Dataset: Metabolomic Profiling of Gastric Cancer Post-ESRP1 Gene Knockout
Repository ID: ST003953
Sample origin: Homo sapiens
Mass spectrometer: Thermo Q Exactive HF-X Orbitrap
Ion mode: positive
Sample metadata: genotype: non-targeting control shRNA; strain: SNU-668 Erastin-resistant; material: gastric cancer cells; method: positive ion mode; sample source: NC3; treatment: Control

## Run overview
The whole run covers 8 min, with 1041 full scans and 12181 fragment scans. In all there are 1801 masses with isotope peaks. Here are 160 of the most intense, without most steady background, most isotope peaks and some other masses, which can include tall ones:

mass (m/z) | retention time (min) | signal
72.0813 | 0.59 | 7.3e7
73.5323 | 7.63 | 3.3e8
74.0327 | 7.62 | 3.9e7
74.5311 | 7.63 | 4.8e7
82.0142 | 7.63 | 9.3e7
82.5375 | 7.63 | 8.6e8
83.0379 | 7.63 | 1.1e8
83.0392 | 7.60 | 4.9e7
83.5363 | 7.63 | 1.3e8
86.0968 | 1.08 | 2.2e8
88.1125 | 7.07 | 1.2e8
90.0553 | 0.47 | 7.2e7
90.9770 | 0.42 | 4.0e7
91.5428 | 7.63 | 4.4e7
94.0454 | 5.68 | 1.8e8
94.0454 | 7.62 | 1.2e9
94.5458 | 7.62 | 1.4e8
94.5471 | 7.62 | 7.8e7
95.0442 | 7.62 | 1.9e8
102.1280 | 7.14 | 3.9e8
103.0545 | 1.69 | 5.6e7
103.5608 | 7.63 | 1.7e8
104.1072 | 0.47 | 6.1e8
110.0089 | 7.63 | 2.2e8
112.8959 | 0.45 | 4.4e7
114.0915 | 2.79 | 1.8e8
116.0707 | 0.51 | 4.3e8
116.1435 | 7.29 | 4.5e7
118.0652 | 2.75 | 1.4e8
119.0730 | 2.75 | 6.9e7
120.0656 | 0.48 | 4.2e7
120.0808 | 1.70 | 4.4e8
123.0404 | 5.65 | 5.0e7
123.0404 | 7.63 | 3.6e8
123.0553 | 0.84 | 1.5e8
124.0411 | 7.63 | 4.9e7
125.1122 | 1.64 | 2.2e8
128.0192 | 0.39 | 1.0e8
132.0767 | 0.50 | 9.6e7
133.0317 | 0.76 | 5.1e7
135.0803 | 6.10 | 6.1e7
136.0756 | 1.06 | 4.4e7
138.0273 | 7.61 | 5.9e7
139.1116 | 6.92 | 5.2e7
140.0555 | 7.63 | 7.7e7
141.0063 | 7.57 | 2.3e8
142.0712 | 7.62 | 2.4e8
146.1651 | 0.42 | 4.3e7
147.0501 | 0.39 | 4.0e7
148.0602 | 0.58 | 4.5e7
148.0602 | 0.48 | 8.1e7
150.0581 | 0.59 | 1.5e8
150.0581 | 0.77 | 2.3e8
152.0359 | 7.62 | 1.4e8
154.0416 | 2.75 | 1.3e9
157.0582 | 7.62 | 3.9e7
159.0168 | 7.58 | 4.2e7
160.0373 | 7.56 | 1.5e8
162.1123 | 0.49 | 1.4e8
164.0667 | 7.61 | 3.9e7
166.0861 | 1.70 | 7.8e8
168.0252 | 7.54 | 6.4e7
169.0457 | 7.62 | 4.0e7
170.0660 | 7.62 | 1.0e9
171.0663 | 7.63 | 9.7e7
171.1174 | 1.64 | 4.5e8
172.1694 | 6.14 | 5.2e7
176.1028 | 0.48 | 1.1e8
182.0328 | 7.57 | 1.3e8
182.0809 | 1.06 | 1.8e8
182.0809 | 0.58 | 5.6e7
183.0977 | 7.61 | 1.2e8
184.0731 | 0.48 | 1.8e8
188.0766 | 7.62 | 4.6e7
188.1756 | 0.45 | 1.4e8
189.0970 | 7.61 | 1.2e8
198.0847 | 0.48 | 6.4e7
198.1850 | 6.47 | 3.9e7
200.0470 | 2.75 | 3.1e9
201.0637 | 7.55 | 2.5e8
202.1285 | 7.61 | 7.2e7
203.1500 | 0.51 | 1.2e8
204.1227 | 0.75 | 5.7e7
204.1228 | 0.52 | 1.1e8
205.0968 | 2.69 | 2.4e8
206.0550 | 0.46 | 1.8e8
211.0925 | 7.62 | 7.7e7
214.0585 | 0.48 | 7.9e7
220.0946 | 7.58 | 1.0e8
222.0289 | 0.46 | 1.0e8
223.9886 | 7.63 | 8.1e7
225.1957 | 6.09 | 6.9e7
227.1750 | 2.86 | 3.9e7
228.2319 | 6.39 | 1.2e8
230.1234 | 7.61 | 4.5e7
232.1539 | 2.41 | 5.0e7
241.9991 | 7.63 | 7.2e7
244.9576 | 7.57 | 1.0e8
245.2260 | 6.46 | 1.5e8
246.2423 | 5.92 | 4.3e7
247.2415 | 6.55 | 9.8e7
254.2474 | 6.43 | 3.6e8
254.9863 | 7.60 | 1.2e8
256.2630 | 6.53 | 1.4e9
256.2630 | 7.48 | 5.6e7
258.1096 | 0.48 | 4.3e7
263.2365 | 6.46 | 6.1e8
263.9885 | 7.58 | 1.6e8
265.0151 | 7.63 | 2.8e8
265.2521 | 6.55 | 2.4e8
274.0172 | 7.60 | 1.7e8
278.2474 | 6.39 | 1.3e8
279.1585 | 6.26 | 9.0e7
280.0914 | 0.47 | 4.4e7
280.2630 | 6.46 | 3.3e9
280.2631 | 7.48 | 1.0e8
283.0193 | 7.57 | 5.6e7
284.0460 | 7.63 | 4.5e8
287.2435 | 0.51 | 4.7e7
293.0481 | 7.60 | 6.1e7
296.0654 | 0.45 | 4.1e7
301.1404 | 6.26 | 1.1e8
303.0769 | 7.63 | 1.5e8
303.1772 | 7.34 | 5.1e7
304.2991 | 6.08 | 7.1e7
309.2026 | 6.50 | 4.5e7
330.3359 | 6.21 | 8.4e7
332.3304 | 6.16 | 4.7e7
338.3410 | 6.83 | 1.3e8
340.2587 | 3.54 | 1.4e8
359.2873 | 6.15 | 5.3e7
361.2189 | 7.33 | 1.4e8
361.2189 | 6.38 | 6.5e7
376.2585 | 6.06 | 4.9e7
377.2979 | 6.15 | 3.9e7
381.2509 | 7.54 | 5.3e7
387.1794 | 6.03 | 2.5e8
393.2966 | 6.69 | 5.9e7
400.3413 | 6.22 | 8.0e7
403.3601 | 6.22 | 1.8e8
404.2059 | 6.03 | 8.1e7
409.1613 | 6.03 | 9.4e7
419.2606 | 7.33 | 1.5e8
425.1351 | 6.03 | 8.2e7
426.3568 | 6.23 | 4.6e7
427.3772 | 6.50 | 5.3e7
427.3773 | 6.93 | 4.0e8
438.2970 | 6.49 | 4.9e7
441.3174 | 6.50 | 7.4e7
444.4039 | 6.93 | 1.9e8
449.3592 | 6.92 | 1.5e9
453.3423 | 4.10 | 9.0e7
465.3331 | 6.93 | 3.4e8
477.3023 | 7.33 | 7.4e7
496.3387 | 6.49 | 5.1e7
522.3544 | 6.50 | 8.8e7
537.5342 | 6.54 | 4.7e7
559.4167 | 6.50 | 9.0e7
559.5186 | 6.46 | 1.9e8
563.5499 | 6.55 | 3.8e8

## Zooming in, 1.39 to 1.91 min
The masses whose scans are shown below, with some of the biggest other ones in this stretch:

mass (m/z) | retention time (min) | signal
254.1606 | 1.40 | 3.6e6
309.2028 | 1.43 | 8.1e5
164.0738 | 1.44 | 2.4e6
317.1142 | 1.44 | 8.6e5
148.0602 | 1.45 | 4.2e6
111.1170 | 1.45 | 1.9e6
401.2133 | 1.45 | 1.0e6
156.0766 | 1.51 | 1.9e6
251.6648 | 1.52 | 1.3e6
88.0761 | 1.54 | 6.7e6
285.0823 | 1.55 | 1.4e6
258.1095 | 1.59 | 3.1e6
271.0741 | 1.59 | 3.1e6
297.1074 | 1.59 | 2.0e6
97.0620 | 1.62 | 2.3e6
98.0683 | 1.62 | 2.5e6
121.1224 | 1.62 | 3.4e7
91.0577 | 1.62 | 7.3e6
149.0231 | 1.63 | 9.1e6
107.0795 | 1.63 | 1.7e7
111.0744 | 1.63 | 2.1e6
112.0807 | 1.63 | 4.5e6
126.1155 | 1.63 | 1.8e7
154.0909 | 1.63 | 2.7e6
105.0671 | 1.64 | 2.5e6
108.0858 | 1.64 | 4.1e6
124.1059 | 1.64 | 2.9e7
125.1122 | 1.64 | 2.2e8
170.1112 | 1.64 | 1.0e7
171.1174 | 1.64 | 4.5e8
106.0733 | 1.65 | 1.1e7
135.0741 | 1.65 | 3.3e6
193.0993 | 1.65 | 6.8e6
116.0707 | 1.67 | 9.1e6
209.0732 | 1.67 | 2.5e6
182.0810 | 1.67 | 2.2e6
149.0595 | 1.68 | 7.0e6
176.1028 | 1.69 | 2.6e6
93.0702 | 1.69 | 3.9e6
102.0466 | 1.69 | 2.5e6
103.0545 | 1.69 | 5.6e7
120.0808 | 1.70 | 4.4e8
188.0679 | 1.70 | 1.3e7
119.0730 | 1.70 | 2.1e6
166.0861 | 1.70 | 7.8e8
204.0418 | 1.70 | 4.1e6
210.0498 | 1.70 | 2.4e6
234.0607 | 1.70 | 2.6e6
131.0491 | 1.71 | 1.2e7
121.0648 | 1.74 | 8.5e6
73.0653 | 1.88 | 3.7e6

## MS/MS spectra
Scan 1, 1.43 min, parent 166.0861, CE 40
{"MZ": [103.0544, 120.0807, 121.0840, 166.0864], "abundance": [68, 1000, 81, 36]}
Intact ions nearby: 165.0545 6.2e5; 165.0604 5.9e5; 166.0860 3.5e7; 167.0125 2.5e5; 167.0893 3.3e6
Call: Neutral formula C9H11NO2 ([M+H]+); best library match Phenylalanine, SMILES NC(Cc1ccccc1)C(=O)O. Stereochemistry is not determined.
Peak assignments:
103.0544 C8H7+ loss of CH5NO2
120.0807 C8H10N+ loss of CH2O2
166.0864 C9H12NO2+ precursor

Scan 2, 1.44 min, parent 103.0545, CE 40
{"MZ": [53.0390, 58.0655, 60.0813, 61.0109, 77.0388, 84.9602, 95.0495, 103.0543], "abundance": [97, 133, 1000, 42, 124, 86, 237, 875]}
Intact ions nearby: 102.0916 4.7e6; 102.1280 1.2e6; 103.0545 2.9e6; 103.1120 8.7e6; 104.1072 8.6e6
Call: Composition C8H7+; not identified further. May be an in-source fragment. Much of the strong signal is not assigned to this ion. The spectrum may be mixed.

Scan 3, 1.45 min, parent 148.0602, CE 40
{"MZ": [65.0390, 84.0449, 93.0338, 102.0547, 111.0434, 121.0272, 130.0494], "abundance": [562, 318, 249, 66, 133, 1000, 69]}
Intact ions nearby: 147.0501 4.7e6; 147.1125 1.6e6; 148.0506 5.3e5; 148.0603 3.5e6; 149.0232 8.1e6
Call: Composition C5H10NO4+; not identified further. Much of the strong signal is not assigned to this ion.

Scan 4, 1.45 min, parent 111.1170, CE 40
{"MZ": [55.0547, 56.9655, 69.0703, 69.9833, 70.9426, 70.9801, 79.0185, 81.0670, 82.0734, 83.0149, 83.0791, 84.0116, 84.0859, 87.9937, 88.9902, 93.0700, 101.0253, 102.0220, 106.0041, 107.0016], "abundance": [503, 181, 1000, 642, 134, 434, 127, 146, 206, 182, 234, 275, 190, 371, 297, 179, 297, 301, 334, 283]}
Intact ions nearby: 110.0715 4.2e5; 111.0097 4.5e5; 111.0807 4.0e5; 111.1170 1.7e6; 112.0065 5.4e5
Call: Composition C8H15+; not identified further. May be an in-source fragment. Much of the strong signal is not assigned to this ion.

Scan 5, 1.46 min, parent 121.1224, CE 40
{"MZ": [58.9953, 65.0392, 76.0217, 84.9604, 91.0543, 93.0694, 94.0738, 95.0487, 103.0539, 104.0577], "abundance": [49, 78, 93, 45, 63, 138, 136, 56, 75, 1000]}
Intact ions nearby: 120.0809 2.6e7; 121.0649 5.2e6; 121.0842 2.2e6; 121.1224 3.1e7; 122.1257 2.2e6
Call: Unknown.

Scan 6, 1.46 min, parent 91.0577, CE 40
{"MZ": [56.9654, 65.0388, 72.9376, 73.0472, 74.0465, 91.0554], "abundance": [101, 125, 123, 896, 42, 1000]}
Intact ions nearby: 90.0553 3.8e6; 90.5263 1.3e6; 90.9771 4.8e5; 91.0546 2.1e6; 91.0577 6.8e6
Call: Reads as siloxane background ion. (p = 0.95)

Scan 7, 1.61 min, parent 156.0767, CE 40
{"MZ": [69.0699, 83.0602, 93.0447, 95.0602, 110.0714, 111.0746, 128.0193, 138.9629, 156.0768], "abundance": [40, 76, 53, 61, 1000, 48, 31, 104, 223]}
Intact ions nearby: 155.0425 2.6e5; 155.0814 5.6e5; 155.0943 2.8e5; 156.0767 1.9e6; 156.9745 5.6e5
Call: C6H9N3O2, seen as [M+H]+. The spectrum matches histidine, NC(Cc1cnc[nH]1)C(=O)O (MSI level 2). Belongs to Carboxylic acids and derivatives.
Peak assignments:
83.0602 C4H7N2+ (piece *Cc1cnc[nH]1)
93.0447 C5H5N2+ loss of CH5NO2
95.0602 C5H7N2+ loss of CH3NO2
110.0714 C5H8N3+ histidine immonium
156.0768 C6H10N3O2+ precursor

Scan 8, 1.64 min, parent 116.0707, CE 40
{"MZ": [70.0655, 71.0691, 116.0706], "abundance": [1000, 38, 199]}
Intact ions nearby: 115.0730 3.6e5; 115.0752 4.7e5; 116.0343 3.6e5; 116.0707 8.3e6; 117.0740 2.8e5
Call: Composition C5H10NO2+; not identified further. (p = 0.92).
Chance of each structure for C5H9NO2 [M+H]+:
Proline, O=C(O)C1CCCN1 34%
2-amino-3-methylbut-3-enoic acid, C=C(C)C(N)C(=O)O 4%
not listed 62%
Peak assignments:
70.0655 C4H8N+ loss of CH2O2
116.0706 C5H10NO2+ precursor

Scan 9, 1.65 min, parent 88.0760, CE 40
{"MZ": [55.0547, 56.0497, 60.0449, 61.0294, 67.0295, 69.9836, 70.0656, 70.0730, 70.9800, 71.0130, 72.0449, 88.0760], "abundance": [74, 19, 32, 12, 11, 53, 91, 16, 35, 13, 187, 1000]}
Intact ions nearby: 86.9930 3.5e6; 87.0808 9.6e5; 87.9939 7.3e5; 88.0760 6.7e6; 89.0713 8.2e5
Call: Composition C4H10NO+; not identified further. (p = 0.92).
Chance of each structure for C4H9NO [M+H]+:
Isobutyramide, CC(C)C(N)=O 34%
Dimethylacetamide, CC(=O)N(C)C 17%
Butyramide, CCCC(N)=O 13%
2-amino-2-methylcyclopropan-1-ol, CC1(N)CC1O 4%
butanal oxime, CCCC=NO 4%
not listed 28%
Peak assignments:
56.0497 C3H6N+ loss of CH4O
60.0449 C2H6NO+ loss of C2H4
70.0656 C4H8N+ loss of H2O
72.0449 C3H6NO+ loss of CH4
88.0760 C4H10NO+ precursor

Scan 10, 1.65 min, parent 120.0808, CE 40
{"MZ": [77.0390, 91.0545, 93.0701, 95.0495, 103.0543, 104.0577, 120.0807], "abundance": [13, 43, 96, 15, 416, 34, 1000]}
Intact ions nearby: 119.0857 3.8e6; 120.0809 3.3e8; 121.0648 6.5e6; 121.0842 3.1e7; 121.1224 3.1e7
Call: This mass peaks at the same time as that of scan 1, whose fragments include this mass, so it may be a piece formed before the scan. Without that clue: Composition C8H10N+; not identified further. May be an in-source fragment. (p = 1.00).
Peak assignments:
91.0545 C7H7+ loss of CH3N
93.0701 C7H9+ loss of HCN
103.0543 C8H7+ loss of NH3
120.0807 C8H10N+ precursor

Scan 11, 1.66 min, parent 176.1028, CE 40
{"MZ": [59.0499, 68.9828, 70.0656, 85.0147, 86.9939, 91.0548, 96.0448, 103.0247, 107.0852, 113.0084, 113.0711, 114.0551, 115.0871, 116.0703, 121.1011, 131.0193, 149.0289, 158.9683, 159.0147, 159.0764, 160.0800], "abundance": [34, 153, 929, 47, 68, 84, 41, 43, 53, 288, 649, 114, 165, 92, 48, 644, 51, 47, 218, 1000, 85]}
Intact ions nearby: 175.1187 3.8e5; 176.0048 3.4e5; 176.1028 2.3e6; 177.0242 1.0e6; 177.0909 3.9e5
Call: [M+H]+ of C6H13N3O3: Citrulline, NC(=O)NCCCC(N)C(=O)O. (p = 0.95).
Chance of each structure for C6H13N3O3 [M+H]+:
Citrulline, NC(=O)NCCCC(N)C(=O)O 95%
not listed 5%
Peak assignments:
70.0656 C4H8N+
96.0448 C5H6NO+
113.0711 C5H9N2O+ loss of CH5NO2
114.0551 C5H8NO2+ loss of CH6N2O
115.0871 C5H11N2O+ loss of CH3NO2
116.0703 C5H10NO2+ (piece *CCCC(N)C(=O)O)
159.0764 C6H11N2O3+ loss of NH3

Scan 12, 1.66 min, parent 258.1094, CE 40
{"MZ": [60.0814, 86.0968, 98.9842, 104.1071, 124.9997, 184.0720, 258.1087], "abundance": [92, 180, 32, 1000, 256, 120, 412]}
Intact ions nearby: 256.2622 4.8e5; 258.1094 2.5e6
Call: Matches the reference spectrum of Glycero-3-phosphocholine. Formula C8H20NO6P, ion [M+H]+, structure C[N+](C)(C)CCOP(=O)([O-])OCC(O)CO. A positional isomer or stereoisomer could give the same spectrum.
Peak assignments:
60.0814 C3H10N+
86.0968 C5H12N+
98.9842 H4O4P+
104.1071 C5H14NO+
124.9997 C2H6O4P+
258.1087 C8H21NO6P+ precursor

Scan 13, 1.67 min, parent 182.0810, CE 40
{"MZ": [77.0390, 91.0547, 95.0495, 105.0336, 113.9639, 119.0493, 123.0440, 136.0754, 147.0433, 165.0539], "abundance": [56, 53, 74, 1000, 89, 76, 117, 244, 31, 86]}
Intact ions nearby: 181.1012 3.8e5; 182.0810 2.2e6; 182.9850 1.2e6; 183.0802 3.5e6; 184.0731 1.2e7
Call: Likely formula C9H11NO3 ([M+H]+, ion C9H12NO3+). (p = 0.85).
Peak assignments:
77.0390 C6H5+
91.0547 C7H7+ loss of C2H5NO3
95.0495 C6H7O+ loss of C3H5NO2
105.0336 C7H5O+ loss of C2H7NO2
119.0493 C8H7O+ loss of CH5NO2
123.0440 C7H7O2+ loss of C2H5NO
136.0754 C8H10NO+ loss of CH2O2
165.0539 C9H9O3+ loss of NH3

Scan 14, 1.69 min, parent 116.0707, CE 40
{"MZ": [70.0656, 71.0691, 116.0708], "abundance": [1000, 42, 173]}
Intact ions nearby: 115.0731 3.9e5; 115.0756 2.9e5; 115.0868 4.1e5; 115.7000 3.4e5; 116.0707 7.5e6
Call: Composition C5H10NO2+; not identified further. (p = 1.00). Class: Carboxylic acids and derivatives.
Chance of each structure for C5H9NO2 [M+H]+:
Proline, O=C(O)C1CCCN1 34%
2-amino-3-methylbut-3-enoic acid, C=C(C)C(N)C(=O)O 4%
Allylglycine, C=CCC(N)C(=O)O 4%
not listed 58%
Peak assignments:
70.0656 C4H8N+ loss of CH2O2
116.0708 C5H10NO2+ precursor

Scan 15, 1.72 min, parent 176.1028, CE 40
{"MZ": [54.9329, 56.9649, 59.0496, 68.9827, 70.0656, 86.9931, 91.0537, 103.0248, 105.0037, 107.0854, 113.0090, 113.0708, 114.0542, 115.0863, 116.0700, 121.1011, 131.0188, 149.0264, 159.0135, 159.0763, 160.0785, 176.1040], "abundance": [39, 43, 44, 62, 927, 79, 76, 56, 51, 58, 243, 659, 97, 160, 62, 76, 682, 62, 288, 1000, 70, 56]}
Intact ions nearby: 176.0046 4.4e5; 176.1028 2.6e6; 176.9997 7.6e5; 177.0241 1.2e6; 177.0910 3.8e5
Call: [M+H]+ of C6H13N3O3: Citrulline, NC(=O)NCCCC(N)C(=O)O. (p = 0.95). Class: Carboxylic acids and derivatives.
Chance of each structure for C6H13N3O3 [M+H]+:
Citrulline, NC(=O)NCCCC(N)C(=O)O 95%
not listed 5%
Peak assignments:
59.0496 C3H7O+
70.0656 C4H8N+
113.0708 C5H9N2O+ loss of CH5NO2
114.0542 C5H8NO2+ loss of CH6N2O
115.0863 C5H11N2O+ loss of CH3NO2
116.0700 C5H10NO2+ (piece *CCCC(N)C(=O)O)
159.0763 C6H11N2O3+ loss of NH3
176.1040 C6H14N3O3+ precursor

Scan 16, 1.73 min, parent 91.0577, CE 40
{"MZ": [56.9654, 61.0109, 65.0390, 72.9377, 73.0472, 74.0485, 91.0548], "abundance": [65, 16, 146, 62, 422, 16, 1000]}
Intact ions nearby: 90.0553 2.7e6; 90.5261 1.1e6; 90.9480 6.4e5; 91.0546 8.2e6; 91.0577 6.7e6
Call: Reads as siloxane background ion. (p = 0.95) The spectrum may be mixed.

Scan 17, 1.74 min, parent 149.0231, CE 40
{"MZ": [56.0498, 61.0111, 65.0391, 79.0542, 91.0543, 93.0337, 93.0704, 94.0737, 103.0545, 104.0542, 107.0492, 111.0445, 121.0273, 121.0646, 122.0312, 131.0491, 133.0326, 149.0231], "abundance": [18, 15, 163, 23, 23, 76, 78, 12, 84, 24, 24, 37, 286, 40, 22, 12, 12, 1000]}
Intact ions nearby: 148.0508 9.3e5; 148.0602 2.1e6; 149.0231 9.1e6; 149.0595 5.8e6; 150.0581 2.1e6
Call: Composition C8H5O3+; not identified further. May be an in-source fragment.

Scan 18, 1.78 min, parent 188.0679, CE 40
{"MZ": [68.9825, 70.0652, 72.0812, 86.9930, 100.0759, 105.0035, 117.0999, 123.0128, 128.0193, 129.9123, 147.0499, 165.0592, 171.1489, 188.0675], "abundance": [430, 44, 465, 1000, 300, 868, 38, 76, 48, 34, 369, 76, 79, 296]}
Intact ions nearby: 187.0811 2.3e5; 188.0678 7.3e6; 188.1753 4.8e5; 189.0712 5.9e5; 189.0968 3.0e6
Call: This mass peaks at the same time as that of scan 1, and the two masses fit one molecule, C9H11NO2, as [M+H]+ there and [M+Na]+ here. The ion is then C9H11NNaO2+.

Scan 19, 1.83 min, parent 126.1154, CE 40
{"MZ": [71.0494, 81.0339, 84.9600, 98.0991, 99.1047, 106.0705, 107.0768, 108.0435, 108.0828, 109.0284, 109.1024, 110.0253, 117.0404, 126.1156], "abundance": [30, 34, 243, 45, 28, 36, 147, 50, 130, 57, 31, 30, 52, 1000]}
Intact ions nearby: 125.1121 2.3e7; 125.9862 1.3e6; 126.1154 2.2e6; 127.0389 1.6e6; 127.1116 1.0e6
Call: Precursor loses HCN to 99.1047.

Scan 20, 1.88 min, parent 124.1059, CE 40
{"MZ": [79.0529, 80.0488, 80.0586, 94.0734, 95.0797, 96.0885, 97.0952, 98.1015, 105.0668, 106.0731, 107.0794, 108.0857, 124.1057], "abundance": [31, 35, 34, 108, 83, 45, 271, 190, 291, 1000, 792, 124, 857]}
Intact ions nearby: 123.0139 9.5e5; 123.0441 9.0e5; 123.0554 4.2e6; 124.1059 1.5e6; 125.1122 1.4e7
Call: Precursor loses NH3 to 107.0794, HCN to 97.0952.

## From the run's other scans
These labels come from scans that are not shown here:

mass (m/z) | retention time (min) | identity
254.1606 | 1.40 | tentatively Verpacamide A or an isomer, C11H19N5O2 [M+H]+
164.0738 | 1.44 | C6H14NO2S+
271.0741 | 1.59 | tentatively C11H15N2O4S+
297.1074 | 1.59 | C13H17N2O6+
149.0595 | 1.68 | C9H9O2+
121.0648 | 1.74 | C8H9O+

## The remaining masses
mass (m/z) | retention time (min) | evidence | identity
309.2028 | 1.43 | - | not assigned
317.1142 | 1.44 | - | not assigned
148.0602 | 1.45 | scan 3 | probably C5H10NO4+ (the spectrum may be mixed)
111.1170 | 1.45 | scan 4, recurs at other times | probably C8H15+ (the spectrum may be mixed) (perhaps background, or a peak's tail)
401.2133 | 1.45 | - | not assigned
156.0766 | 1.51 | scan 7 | putatively histidine, C6H9N3O2 [M+H]+
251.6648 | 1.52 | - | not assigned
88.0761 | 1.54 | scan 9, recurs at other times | C4H10NO+ (perhaps background, or a peak's tail)
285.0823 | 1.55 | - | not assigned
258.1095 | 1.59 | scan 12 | putatively Glycero-3-phosphocholine, C8H20NO6P [M+H]+
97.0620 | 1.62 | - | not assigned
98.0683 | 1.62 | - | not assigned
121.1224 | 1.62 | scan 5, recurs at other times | not assigned (perhaps background, or a peak's tail)
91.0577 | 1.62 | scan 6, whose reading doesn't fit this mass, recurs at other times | not assigned (perhaps background, or a peak's tail)
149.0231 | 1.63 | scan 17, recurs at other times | probably C8H5O3+ (perhaps background, or a peak's tail)
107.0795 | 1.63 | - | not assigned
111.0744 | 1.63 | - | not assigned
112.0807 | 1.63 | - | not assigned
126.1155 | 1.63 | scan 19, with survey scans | probably an isotope peak of 125.1122
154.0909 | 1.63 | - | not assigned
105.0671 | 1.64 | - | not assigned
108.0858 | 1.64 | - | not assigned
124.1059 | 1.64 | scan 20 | not assigned
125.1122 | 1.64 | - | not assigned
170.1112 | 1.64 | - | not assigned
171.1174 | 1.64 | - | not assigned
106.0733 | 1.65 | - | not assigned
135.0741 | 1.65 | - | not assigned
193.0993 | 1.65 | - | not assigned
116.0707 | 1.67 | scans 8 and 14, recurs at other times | C5H10NO2+ (perhaps background, or a peak's tail)
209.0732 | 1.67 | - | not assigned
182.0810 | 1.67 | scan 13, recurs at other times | probably C9H11NO3 [M+H]+ (perhaps background, or a peak's tail)
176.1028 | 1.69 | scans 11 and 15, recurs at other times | Citrulline, C6H13N3O3 [M+H]+ (perhaps background, or a peak's tail)
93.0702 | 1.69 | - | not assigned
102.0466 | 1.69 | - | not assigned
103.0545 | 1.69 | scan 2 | probably C8H7+ (the spectrum may be mixed)
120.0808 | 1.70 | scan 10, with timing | C8H10N+, probably an in-source fragment of the molecule that gives 166.0861 (putatively Phenylalanine)
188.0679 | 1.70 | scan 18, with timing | probably [M+Na]+ of the molecule that gives 166.0861 (putatively Phenylalanine)
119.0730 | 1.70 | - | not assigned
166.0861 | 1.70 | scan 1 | putatively Phenylalanine, C9H11NO2 [M+H]+
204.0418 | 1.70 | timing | probably [M+K]+ of the molecule that gives 166.0861 (putatively Phenylalanine)
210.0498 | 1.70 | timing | probably [M+2Na-H]+ of the molecule that gives 166.0861 (putatively Phenylalanine)
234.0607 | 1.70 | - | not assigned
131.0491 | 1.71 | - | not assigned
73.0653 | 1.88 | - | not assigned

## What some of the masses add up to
- At 1.70 min, 5 masses probably come from one molecule, putatively Phenylalanine (C9H11NO2): 166.0861 [M+H]+, 188.0679 [M+Na]+, 204.0418 [M+K]+, 210.0498 [M+2Na-H]+ and 120.0808 fragment.